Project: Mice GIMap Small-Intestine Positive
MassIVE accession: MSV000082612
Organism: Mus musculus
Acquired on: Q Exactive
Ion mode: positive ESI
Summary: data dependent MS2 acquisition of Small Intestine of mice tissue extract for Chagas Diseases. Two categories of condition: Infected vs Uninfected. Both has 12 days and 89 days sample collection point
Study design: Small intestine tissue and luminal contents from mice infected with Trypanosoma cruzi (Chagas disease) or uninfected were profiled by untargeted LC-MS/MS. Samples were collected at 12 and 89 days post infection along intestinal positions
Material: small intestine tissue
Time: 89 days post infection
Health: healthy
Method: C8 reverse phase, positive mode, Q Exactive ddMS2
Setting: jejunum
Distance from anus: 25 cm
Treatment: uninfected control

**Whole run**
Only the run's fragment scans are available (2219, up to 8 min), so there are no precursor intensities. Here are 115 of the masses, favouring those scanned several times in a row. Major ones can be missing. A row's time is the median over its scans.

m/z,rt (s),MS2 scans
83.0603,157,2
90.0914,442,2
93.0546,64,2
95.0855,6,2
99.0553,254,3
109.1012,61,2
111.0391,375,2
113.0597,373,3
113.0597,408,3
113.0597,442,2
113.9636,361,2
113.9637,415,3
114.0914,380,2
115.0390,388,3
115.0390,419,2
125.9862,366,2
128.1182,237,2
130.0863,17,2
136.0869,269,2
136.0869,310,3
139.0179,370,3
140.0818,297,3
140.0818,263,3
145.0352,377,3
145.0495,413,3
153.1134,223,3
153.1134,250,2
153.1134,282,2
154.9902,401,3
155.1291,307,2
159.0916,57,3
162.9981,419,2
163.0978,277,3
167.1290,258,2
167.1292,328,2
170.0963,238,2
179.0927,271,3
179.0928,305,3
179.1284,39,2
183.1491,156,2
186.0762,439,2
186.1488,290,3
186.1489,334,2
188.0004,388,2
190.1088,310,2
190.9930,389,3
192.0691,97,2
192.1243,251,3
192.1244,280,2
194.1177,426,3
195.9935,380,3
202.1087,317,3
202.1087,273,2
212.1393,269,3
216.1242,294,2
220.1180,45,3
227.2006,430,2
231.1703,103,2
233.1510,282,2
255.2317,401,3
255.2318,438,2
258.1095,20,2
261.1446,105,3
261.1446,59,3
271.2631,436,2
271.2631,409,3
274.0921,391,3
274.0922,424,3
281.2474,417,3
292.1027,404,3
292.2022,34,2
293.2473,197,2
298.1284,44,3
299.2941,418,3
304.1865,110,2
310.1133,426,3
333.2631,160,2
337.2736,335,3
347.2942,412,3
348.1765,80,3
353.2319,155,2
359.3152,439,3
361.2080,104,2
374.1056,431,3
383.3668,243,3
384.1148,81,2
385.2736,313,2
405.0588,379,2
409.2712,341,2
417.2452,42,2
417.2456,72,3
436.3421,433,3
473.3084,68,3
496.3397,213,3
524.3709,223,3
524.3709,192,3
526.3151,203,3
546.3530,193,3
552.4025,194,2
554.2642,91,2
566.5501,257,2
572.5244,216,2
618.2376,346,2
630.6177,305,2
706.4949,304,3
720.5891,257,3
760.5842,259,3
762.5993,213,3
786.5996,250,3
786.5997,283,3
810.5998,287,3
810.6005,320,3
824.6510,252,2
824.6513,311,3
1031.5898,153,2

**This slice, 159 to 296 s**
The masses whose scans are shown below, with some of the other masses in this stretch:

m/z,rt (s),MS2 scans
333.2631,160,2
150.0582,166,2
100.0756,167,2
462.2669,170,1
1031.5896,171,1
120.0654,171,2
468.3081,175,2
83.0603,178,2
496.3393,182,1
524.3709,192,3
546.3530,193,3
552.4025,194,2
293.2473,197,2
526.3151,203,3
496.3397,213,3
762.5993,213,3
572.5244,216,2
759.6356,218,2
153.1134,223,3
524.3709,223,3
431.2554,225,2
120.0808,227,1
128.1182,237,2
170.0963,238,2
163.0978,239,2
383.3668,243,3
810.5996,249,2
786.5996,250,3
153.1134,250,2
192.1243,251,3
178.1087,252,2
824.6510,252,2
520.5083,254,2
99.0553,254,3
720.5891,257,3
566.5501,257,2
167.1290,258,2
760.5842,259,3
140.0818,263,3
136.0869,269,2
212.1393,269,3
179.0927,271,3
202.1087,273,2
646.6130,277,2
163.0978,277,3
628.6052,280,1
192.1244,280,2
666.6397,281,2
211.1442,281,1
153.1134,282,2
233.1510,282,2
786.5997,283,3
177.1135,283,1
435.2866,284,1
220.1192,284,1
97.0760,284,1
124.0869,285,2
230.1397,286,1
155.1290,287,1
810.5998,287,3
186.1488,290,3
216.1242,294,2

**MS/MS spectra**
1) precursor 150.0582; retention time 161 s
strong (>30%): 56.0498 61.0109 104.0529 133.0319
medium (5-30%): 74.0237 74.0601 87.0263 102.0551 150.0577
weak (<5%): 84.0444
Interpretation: C5H11NO2S, seen as [M+H]+. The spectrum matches Methionine, CSCCC(N)C(=O)O (MSI level 2).
Fragment ions:
m/z 56.0498 C3H6N+ loss of C2H6O2S
m/z 61.0109 C2H5S+ loss of C3H7NO2
m/z 74.0237 C2H4NO2+ loss of C3H8S
m/z 74.0601 C3H8NO+ loss of C2H4OS
m/z 84.0444 C4H6NO+
m/z 87.0263 C4H7S+ loss of CH5NO2
m/z 102.0551 C4H8NO2+ loss of CH4S
m/z 104.0529 C4H10NS+ loss of CH2O2
m/z 133.0319 C5H9O2S+ loss of NH3
m/z 150.0577 C5H12NO2S+ (precursor)

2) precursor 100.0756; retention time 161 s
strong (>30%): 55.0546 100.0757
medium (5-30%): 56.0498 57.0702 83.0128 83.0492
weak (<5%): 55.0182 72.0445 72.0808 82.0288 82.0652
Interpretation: Ion formula C5H10NO+; adduct and structure open. (p = 1.00).
Fragment ions:
m/z 55.0182 C3H3O+ loss of C2H7N
m/z 55.0546 C4H7+ loss of CH3NO
m/z 56.0498 C3H6N+ loss of C2H4O
m/z 57.0702 C4H9+ loss of HNCO
m/z 72.0445 C3H6NO+ loss of C2H4
m/z 72.0808 C4H10N+ loss of CO
m/z 82.0652 C5H8N+ loss of H2O
m/z 83.0492 C5H7O+ loss of NH3
m/z 100.0757 C5H10NO+ (precursor)

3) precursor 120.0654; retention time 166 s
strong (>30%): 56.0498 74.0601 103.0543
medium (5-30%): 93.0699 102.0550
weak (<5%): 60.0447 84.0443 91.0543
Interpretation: C4H10NO3+; most likely C4H9NO3 as [M+H]+. No structure assigned. (p = 0.97).
Fragment ions:
m/z 56.0498 C3H6N+ loss of CH2O2 + H2O
m/z 60.0447 C2H6NO+ loss of C2H4O2
m/z 74.0601 C3H8NO+ loss of CH2O2
m/z 84.0443 C4H6NO+ loss of 2 H2O
m/z 102.0550 C4H8NO2+ loss of H2O

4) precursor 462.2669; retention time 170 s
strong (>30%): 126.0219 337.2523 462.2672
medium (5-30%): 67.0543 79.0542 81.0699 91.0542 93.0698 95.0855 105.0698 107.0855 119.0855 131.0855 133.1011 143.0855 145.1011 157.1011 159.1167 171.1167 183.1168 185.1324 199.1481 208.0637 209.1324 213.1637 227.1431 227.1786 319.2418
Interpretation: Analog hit: Taurocholic acid | CC(CCC(=O)NCCS(=O)(=O)O)C1CCC2C3C(O)CC4CC(O)CCC4(C)C3CC(O)C12C | [M+H-2H2O]+ | delta -18.0106 | -H2O. (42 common, 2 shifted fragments) Ion formula C26H40NO4S+.
Fragment ions:
m/z 67.0543 C5H7+
m/z 79.0542 C6H7+
m/z 81.0699 C6H9+
m/z 91.0542 C7H7+
m/z 93.0698 C7H9+
m/z 95.0855 C7H11+
m/z 105.0698 C8H9+
m/z 107.0855 C8H11+
m/z 119.0855 C9H11+
m/z 126.0219 C2H8NO3S+
m/z 131.0855 C10H11+
m/z 133.1011 C10H13+
m/z 143.0855 C11H11+
m/z 145.1011 C11H13+
m/z 157.1011 C12H13+
m/z 159.1167 C12H15+
m/z 171.1167 C13H15+
m/z 183.1168 C14H15+
m/z 185.1324 C14H17+
m/z 199.1481 C15H19+
m/z 208.0637 C7H14NO4S+
m/z 209.1324 C16H17+
m/z 213.1637 C16H21+
m/z 227.1786 C17H23+
m/z 319.2418 C24H31+
m/z 337.2523 C24H33O+
m/z 462.2672 C26H40NO4S+ (precursor)

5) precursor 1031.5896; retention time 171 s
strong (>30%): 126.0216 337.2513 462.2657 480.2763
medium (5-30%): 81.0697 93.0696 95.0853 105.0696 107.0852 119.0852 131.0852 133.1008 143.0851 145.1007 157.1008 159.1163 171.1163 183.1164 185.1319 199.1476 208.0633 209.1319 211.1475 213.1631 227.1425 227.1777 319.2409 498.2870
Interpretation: Ion formula C52H91N2O14S2+; adduct and structure open. (p = 1.00).
Fragment ions:
m/z 81.0697 C6H9+
m/z 93.0696 C7H9+
m/z 95.0853 C7H11+
m/z 105.0696 C8H9+
m/z 107.0852 C8H11+
m/z 119.0852 C9H11+
m/z 126.0216 C2H8NO3S+
m/z 131.0852 C10H11+
m/z 133.1008 C10H13+
m/z 143.0851 C11H11+
m/z 145.1007 C11H13+
m/z 157.1008 C12H13+
m/z 159.1163 C12H15+
m/z 171.1163 C13H15+
m/z 183.1164 C14H15+
m/z 185.1319 C14H17+
m/z 199.1476 C15H19+
m/z 208.0633 C7H14NO4S+
m/z 211.1475 C16H19+
m/z 213.1631 C16H21+
m/z 227.1425 C16H19O+

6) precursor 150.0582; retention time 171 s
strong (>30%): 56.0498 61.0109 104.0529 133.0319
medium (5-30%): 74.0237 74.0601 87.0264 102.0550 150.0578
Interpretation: [M+H]+, C5H11NO2S, OC(=O)C(N)CCSC, Methionine [level 2] A positional isomer or stereoisomer could give the same spectrum.
Fragment ions:
m/z 56.0498 C3H6N+ loss of C2H6O2S
m/z 61.0109 C2H5S+ loss of C3H7NO2
m/z 74.0237 C2H4NO2+ loss of C3H8S
m/z 74.0601 C3H8NO+ loss of C2H4OS
m/z 87.0264 C4H7S+ loss of CH5NO2
m/z 102.0550 C4H8NO2+ loss of CH4S
m/z 104.0529 C4H10NS+ loss of CH2O2
m/z 133.0319 C5H9O2S+ loss of NH3
m/z 150.0578 C5H12NO2S+ (precursor)

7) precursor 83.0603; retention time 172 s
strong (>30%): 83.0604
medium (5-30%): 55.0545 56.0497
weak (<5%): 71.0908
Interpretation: C4H7N2+; most likely C4H6N2 as [M+H]+. No structure assigned. (p = 0.96).
Fragment ions:
m/z 56.0497 C3H6N+ loss of HCN
m/z 83.0604 C4H7N2+ (precursor)
Candidates for C4H6N2 [M+H]+, with the chance of each:
Fomepizole, Cc1cn[nH]c1 0.31
1-Methylimidazole, Cn1ccnc1 0.06
4-methylimidazole, Cc1cnc[nH]1 0.05
3-(aziridin-1-yl)-2H-azirine, C1N=C1N1CC1 0.04
none of these 0.54

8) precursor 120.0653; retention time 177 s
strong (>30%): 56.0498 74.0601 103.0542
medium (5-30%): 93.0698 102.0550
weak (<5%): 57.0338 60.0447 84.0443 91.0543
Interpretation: C4H10NO3+; most likely C4H9NO3 as [M+H]+. No structure assigned. (p = 0.97).
Fragment ions:
m/z 56.0498 C3H6N+ loss of CH2O2 + H2O
m/z 57.0338 C3H5O+ loss of CH5NO2
m/z 60.0447 C2H6NO+ loss of C2H4O2
m/z 74.0601 C3H8NO+ loss of CH2O2
m/z 84.0443 C4H6NO+ loss of 2 H2O
m/z 102.0550 C4H8NO2+ loss of H2O

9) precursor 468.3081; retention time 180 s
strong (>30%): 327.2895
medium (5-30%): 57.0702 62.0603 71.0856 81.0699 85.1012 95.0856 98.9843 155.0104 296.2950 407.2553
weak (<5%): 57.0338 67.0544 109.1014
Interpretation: [M+H]+ of LPE 17:0, C22H46NO7P (rule-based lipid annotation). The spectrum gives chain length, not branching or attachment site.
Fragment ions:
m/z 57.0338 C3H5O+
m/z 57.0702 C4H9+
m/z 62.0603 C2H8NO+
m/z 67.0544 C5H7+
m/z 71.0856 C5H11+
m/z 81.0699 C6H9+
m/z 85.1012 C6H13+
m/z 95.0856 C7H11+
m/z 98.9843 H4O4P+
m/z 109.1014 C8H13+
m/z 155.0104 C3H8O5P+
m/z 296.2950 C19H38NO+
m/z 327.2895 C20H39O3+
m/z 407.2553 C20H40O6P+ loss of C2H7NO

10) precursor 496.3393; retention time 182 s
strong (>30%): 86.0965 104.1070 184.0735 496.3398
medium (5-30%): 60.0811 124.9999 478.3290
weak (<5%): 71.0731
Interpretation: Fragments are those of a lysophosphatidylcholine. Mass fits LPC 16:0, C24H50NO7P, as [M+H]+.
Fragment ions:
m/z 60.0811 C3H10N+
m/z 86.0965 C5H12N+
m/z 104.1070 C5H14NO+
m/z 124.9999 C2H6O4P+
m/z 184.0735 C5H15NO4P+
m/z 478.3290 C24H49NO6P+ loss of H2O
m/z 496.3398 C24H51NO7P+ (precursor)

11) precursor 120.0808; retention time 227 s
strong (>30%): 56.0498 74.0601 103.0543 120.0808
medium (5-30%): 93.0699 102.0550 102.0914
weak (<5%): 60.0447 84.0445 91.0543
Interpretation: Ion formula C8H10N+; adduct and structure open. (p = 1.00).
Fragment ions:
m/z 56.0498 C3H6N+ loss of C5H4
m/z 91.0543 C7H7+ loss of CH3N
m/z 93.0699 C7H9+ loss of HCN
m/z 103.0543 C8H7+ loss of NH3
m/z 120.0808 C8H10N+ (precursor)

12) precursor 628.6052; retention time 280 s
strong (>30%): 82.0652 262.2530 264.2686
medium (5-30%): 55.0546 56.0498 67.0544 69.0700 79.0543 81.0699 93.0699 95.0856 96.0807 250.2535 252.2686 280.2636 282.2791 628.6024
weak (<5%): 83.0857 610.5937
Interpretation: Cer 42:3;O2, C42H79NO3, [M+H-H2O]+; ceramide by its class-specific fragments.
Fragment ions:
m/z 55.0546 C4H7+
m/z 56.0498 C3H6N+
m/z 67.0544 C5H7+
m/z 69.0700 C5H9+
m/z 79.0543 C6H7+
m/z 81.0699 C6H9+
m/z 82.0652 C5H8N+
m/z 83.0857 C6H11+
m/z 93.0699 C7H9+
m/z 95.0856 C7H11+
m/z 96.0807 C6H10N+
m/z 250.2535 C17H32N+
m/z 252.2686 C17H34N+
m/z 262.2530 C18H32N+
m/z 264.2686 C18H34N+
m/z 280.2636 C18H34NO+
m/z 282.2791 C18H36NO+
m/z 610.5937 C42H76NO+ loss of H2O
m/z 628.6024 C42H78NO2+ (precursor)

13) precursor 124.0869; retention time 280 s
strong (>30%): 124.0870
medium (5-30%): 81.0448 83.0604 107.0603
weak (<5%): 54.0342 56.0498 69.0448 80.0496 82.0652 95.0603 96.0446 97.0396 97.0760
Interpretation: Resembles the [M+H]+ spectrum of 5-methylcytosine (Cc1cnc(=O)[nH]c1N, m/z 126.0662); the precursor differs by +CH2 -O. 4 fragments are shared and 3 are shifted. Likely C6H9N3, observed as [M+H]+. Treat the relationship as a lead only.
Fragment ions:
m/z 54.0342 C3H4N+ loss of C3H6N2
m/z 56.0498 C3H6N+ loss of C3H4N2
m/z 69.0448 C3H5N2+ loss of C3H5N
m/z 80.0496 C5H6N+ loss of CH4N2
m/z 81.0448 C4H5N2+ loss of C2H5N
m/z 83.0604 C4H7N2+ loss of C2H3N
m/z 107.0603 C6H7N2+ loss of NH3
m/z 124.0870 C6H10N3+ (precursor)

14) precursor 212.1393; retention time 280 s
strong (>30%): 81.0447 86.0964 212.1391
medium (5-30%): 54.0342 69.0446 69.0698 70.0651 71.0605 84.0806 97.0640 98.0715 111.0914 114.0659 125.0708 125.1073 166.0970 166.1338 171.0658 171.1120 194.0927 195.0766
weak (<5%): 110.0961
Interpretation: C10H18N3O2+; most likely C10H17N3O2 as [M+H]+. No structure assigned. (p = 0.95).
Fragment ions:
m/z 54.0342 C3H4N+
m/z 69.0446 C3H5N2+
m/z 69.0698 C5H9+
m/z 70.0651 C4H8N+
m/z 71.0605 C3H7N2+
m/z 81.0447 C4H5N2+
m/z 84.0806 C5H10N+
m/z 86.0964 C5H12N+
m/z 97.0640 C6H9O+
m/z 98.0715 C4H8N3+
m/z 110.0961 C7H12N+
m/z 111.0914 C6H11N2+
m/z 114.0659 C4H8N3O+ loss of C6H10O
m/z 125.0708 C6H9N2O+ loss of C4H9NO
m/z 125.1073 C7H13N2+ loss of C3H5NO2
m/z 166.0970 C8H12N3O+ loss of C2H6O
m/z 166.1338 C9H16N3+ loss of CH2O2
m/z 171.1120 C8H15N2O2+ loss of C2H3N
m/z 212.1391 C10H18N3O2+ (precursor)

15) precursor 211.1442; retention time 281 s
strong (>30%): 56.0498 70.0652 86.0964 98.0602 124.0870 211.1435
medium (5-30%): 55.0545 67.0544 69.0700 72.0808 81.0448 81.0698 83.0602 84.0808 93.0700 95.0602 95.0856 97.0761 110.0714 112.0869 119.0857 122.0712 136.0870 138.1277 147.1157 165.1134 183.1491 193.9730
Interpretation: Ion formula C11H19N2O2+; adduct and structure open. (p = 0.91).
Fragment ions:
m/z 55.0545 C4H7+
m/z 56.0498 C3H6N+
m/z 67.0544 C5H7+
m/z 69.0700 C5H9+
m/z 70.0652 C4H8N+
m/z 72.0808 C4H10N+
m/z 81.0448 C4H5N2+
m/z 81.0698 C6H9+
m/z 83.0602 C4H7N2+
m/z 84.0808 C5H10N+
m/z 86.0964 C5H12N+
m/z 93.0700 C7H9+
m/z 95.0602 C5H7N2+
m/z 95.0856 C7H11+
m/z 97.0761 C5H9N2+
m/z 98.0602 C5H8NO+
m/z 119.0857 C9H11+ loss of C2H8N2O2
m/z 138.1277 C9H16N+ loss of C2H3NO2
m/z 183.1491 C10H19N2O+ loss of CO
m/z 211.1435 C11H19N2O2+ (precursor)

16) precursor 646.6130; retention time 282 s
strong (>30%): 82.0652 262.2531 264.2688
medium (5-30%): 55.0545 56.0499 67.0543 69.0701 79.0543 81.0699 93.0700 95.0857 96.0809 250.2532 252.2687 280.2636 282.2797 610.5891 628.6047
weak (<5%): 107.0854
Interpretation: Level 3: Cer 42:3;O2 | C42H79NO3 | [M+H]+.
Fragment ions:
m/z 55.0545 C4H7+
m/z 56.0499 C3H6N+
m/z 67.0543 C5H7+
m/z 69.0701 C5H9+
m/z 79.0543 C6H7+
m/z 81.0699 C6H9+
m/z 82.0652 C5H8N+
m/z 93.0700 C7H9+
m/z 95.0857 C7H11+
m/z 96.0809 C6H10N+
m/z 107.0854 C8H11+
m/z 250.2532 C17H32N+
m/z 252.2687 C17H34N+
m/z 262.2531 C18H32N+
m/z 264.2688 C18H34N+
m/z 280.2636 C18H34NO+
m/z 282.2797 C18H36NO+
m/z 628.6047 C42H78NO2+ loss of H2O

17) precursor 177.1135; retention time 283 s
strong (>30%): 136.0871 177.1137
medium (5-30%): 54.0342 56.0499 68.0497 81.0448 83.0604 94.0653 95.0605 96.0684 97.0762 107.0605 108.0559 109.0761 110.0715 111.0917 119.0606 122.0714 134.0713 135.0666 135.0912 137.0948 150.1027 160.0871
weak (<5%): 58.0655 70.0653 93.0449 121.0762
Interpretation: Ion formula C9H13N4+; adduct and structure open. (p = 1.00).
Fragment ions:
m/z 54.0342 C3H4N+
m/z 56.0499 C3H6N+
m/z 58.0655 C3H8N+
m/z 68.0497 C4H6N+
m/z 70.0653 C4H8N+
m/z 81.0448 C4H5N2+ loss of C5H8N2
m/z 83.0604 C4H7N2+ loss of C5H6N2
m/z 93.0449 C5H5N2+ loss of C4H8N2
m/z 94.0653 C6H8N+ loss of C3H5N3
m/z 95.0605 C5H7N2+ loss of C4H6N2
m/z 97.0762 C5H9N2+ loss of C4H4N2
m/z 107.0605 C6H7N2+ loss of C3H6N2
m/z 108.0559 C5H6N3+ loss of C4H7N
m/z 109.0761 C6H9N2+ loss of C3H4N2
m/z 110.0715 C5H8N3+ loss of C4H5N
m/z 111.0917 C6H11N2+ loss of C3H2N2
m/z 119.0606 C7H7N2+ loss of C2H6N2
m/z 121.0762 C7H9N2+ loss of C2H4N2
m/z 122.0714 C6H8N3+ loss of C3H5N
m/z 134.0713 C7H8N3+ loss of C2H5N
m/z 135.0666 C6H7N4+ loss of C3H6
m/z 135.0912 C8H11N2+ loss of CH2N2
m/z 136.0871 C7H10N3+ loss of C2H3N
m/z 137.0948 C7H11N3+•
m/z 150.1027 C8H12N3+ loss of HCN
m/z 160.0871 C9H10N3+ loss of NH3
m/z 177.1137 C9H13N4+ (precursor)

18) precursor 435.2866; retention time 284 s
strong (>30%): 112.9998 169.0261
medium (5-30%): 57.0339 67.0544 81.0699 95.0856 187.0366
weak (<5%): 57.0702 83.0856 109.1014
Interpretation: C22H44O6P+; most likely C22H43O6P as [M+H]+. No structure assigned. (p = 0.98).
Fragment ions:
m/z 57.0339 C3H5O+
m/z 57.0702 C4H9+
m/z 67.0544 C5H7+
m/z 81.0699 C6H9+
m/z 83.0856 C6H11+
m/z 95.0856 C7H11+
m/z 109.1014 C8H13+
m/z 112.9998 CH6O4P+
m/z 169.0261 C4H10O5P+
m/z 187.0366 C4H12O6P+
Candidates for C22H43O6P [M+H]+, with the chance of each:
CCCCCCCCC=CCCCCCCC=COCC(O)COP(=O)(O)OC (in silico) 0.15
none of these 0.85

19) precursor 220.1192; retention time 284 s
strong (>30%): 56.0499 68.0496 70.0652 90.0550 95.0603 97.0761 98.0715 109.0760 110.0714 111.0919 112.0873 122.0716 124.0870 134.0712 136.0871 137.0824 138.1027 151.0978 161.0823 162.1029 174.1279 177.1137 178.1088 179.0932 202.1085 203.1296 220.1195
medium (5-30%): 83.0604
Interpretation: Ion formula probably C10H14N5O+. (p = 0.69).
Fragment ions:
m/z 56.0499 C3H6N+
m/z 68.0496 C4H6N+
m/z 70.0652 C4H8N+
m/z 83.0604 C4H7N2+
m/z 95.0603 C5H7N2+
m/z 97.0761 C5H9N2+
m/z 98.0715 C4H8N3+
m/z 109.0760 C6H9N2+
m/z 110.0714 C5H8N3+
m/z 111.0919 C6H11N2+
m/z 112.0873 C5H10N3+
m/z 122.0716 C6H8N3+ loss of C4H6N2O
m/z 124.0870 C6H10N3+ loss of C4H4N2O
m/z 134.0712 C7H8N3+ loss of C3H6N2O
m/z 136.0871 C7H10N3+ loss of C3H4N2O
m/z 137.0824 C6H9N4+ loss of C4H5NO
m/z 138.1027 C7H12N3+ loss of C3H2N2O
m/z 151.0978 C7H11N4+ loss of C3H3NO
m/z 161.0823 C8H9N4+ loss of C2H5NO
m/z 162.1029 C9H12N3+ loss of CH2N2O
m/z 178.1088 C8H12N5+ loss of C2H2O
m/z 179.0932 C8H11N4O+ loss of C2H3N
m/z 202.1085 C10H12N5+ loss of H2O
m/z 220.1195 C10H14N5O+ (precursor)

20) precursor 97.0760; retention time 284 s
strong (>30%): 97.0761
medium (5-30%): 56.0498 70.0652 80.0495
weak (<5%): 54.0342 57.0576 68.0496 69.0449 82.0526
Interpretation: Ion formula C5H9N2+; adduct and structure open. (p = 1.00).
Fragment ions:
m/z 54.0342 C3H4N+ loss of C2H5N
m/z 56.0498 C3H6N+ loss of C2H3N
m/z 68.0496 C4H6N+ loss of CH3N
m/z 69.0449 C3H5N2+ loss of C2H4
m/z 70.0652 C4H8N+ loss of HCN
m/z 80.0495 C5H6N+ loss of NH3
m/z 97.0761 C5H9N2+ (precursor)

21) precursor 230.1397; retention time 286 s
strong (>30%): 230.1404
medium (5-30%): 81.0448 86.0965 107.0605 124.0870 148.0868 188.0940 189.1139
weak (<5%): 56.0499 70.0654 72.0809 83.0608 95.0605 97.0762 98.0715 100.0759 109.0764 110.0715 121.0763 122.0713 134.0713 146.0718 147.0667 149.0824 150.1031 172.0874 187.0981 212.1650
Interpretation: C12H16N5+; most likely C12H15N5 as [M+H]+. No structure assigned. (p = 0.93).
Fragment ions:
m/z 56.0499 C3H6N+
m/z 70.0654 C4H8N+
m/z 72.0809 C4H10N+
m/z 81.0448 C4H5N2+
m/z 83.0608 C4H7N2+
m/z 86.0965 C5H12N+
m/z 95.0605 C5H7N2+
m/z 97.0762 C5H9N2+
m/z 98.0715 C4H8N3+
m/z 107.0605 C6H7N2+
m/z 109.0764 C6H9N2+
m/z 110.0715 C5H8N3+
m/z 121.0763 C7H9N2+
m/z 122.0713 C6H8N3+
m/z 124.0870 C6H10N3+
m/z 134.0713 C7H8N3+ loss of C5H8N2
m/z 146.0718 C8H8N3+ loss of C4H8N2
m/z 147.0667 C7H7N4+ loss of C5H9N
m/z 148.0868 C8H10N3+ loss of C4H6N2
m/z 149.0824 C7H9N4+ loss of C5H7N
m/z 150.1031 C8H12N3+ loss of C4H4N2
m/z 172.0874 C10H10N3+ loss of C2H6N2
m/z 187.0981 C10H11N4+ loss of C2H5N
m/z 188.0940 C9H10N5+ loss of C3H6
m/z 189.1139 C10H13N4+ loss of C2H3N
m/z 230.1404 C12H16N5+ (precursor)

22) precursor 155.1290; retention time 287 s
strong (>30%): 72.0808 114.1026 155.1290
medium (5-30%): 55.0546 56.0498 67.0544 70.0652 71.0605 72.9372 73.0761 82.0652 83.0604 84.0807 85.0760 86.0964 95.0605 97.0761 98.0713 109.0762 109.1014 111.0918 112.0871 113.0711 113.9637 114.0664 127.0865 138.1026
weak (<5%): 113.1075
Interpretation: Ion formula C7H15N4+; adduct and structure open. (p = 1.00).
Fragment ions:
m/z 55.0546 C4H7+
m/z 56.0498 C3H6N+ loss of C4H9N3
m/z 67.0544 C5H7+ loss of C2H8N4
m/z 70.0652 C4H8N+ loss of C3H7N3
m/z 71.0605 C3H7N2+ loss of C4H8N2
m/z 72.0808 C4H10N+ loss of C3H5N3
m/z 73.0761 C3H9N2+ loss of C4H6N2
m/z 82.0652 C5H8N+ loss of C2H7N3
m/z 83.0604 C4H7N2+ loss of C3H8N2
m/z 84.0807 C5H10N+ loss of C2H5N3
m/z 85.0760 C4H9N2+ loss of C3H6N2
m/z 86.0964 C5H12N+ loss of C2H3N3
m/z 95.0605 C5H7N2+ loss of C2H8N2
m/z 97.0761 C5H9N2+ loss of C2H6N2
m/z 98.0713 C4H8N3+ loss of C3H7N
m/z 109.0762 C6H9N2+ loss of CH6N2
m/z 111.0918 C6H11N2+ loss of CH4N2
m/z 112.0871 C5H10N3+ loss of C2H5N
m/z 113.1075 C6H13N2+ loss of CH2N2
m/z 114.1026 C5H12N3+ loss of C2H3N
m/z 138.1026 C7H12N3+ loss of NH3
m/z 155.1290 C7H15N4+ (precursor)

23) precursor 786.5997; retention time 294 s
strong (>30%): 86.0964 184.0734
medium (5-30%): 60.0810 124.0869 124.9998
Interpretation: Level 3: PC 36:2 | C44H84NO8P | [M+H]+. Sum composition; the individual chains are not resolved.
Fragment ions:
m/z 60.0810 C3H10N+
m/z 86.0964 C5H12N+
m/z 124.9998 C2H6O4P+
m/z 184.0734 C5H15NO4P+

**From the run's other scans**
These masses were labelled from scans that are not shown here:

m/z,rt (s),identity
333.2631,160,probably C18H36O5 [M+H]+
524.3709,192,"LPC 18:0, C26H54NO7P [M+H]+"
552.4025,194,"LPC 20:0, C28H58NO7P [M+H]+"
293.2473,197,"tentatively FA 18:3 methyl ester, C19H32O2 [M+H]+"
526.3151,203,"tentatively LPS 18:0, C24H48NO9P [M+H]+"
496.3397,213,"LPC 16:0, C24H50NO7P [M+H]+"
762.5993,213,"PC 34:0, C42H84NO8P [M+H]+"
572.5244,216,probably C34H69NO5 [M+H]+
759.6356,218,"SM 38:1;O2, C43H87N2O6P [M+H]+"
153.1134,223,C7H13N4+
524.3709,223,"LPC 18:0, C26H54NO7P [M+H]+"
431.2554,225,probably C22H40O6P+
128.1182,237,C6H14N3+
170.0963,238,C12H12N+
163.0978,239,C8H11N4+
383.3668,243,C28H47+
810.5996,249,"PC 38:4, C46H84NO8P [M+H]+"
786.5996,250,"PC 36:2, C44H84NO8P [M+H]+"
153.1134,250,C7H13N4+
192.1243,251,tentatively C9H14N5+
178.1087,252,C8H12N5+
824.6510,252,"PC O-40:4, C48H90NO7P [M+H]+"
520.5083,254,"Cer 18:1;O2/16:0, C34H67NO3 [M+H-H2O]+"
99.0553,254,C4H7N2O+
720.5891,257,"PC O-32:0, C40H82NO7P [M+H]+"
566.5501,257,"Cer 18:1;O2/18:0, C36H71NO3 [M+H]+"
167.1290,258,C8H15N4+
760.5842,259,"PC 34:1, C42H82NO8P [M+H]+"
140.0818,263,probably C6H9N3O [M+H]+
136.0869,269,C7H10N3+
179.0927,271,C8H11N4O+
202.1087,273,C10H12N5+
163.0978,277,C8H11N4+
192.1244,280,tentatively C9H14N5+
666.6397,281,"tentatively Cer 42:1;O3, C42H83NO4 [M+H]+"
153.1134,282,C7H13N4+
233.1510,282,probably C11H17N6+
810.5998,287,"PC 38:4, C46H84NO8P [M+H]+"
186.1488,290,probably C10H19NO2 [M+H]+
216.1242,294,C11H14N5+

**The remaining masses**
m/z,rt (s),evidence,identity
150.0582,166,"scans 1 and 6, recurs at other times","putatively Methionine, C5H11NO2S [M+H]+ (perhaps background, or a peak's tail)"
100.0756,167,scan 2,C5H10NO+
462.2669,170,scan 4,C26H40NO4S+
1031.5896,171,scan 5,C52H91N2O14S2+
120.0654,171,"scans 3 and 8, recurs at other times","probably C4H9NO3 [M+H]+ (perhaps background, or a peak's tail)"
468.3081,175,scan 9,"LPE 17:0, C22H46NO7P [M+H]+"
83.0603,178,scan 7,probably C4H6N2 [M+H]+
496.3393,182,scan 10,"LPC 16:0, C24H50NO7P [M+H]+"
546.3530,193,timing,probably [M+Na]+ of the molecule that gives 524.3709 (LPC 18:0)
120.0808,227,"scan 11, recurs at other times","C8H10N+ (perhaps background, or a peak's tail)"
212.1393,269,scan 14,probably C10H17N3O2 [M+H]+
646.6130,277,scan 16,"Cer 42:3;O2, C42H79NO3 [M+H]+"
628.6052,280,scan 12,"Cer 42:3;O2, C42H79NO3 [M+H-H2O]+"
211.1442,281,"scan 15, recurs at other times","C11H19N2O2+ (perhaps background, or a peak's tail)"
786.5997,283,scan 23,"PC 36:2, C44H84NO8P [M+H]+"
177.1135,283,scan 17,C9H13N4+
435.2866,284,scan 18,probably C22H43O6P [M+H]+
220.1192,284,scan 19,tentatively C10H14N5O+
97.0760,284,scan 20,C5H9N2+
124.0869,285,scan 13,probably C6H9N3 [M+H]+
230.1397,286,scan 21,probably C12H15N5 [M+H]+
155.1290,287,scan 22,C7H15N4+

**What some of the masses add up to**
- At 192 s, 2 masses probably come from one molecule, LPC 18:0 (C26H54NO7P): 524.3709 [M+H]+ and 546.3530 [M+Na]+.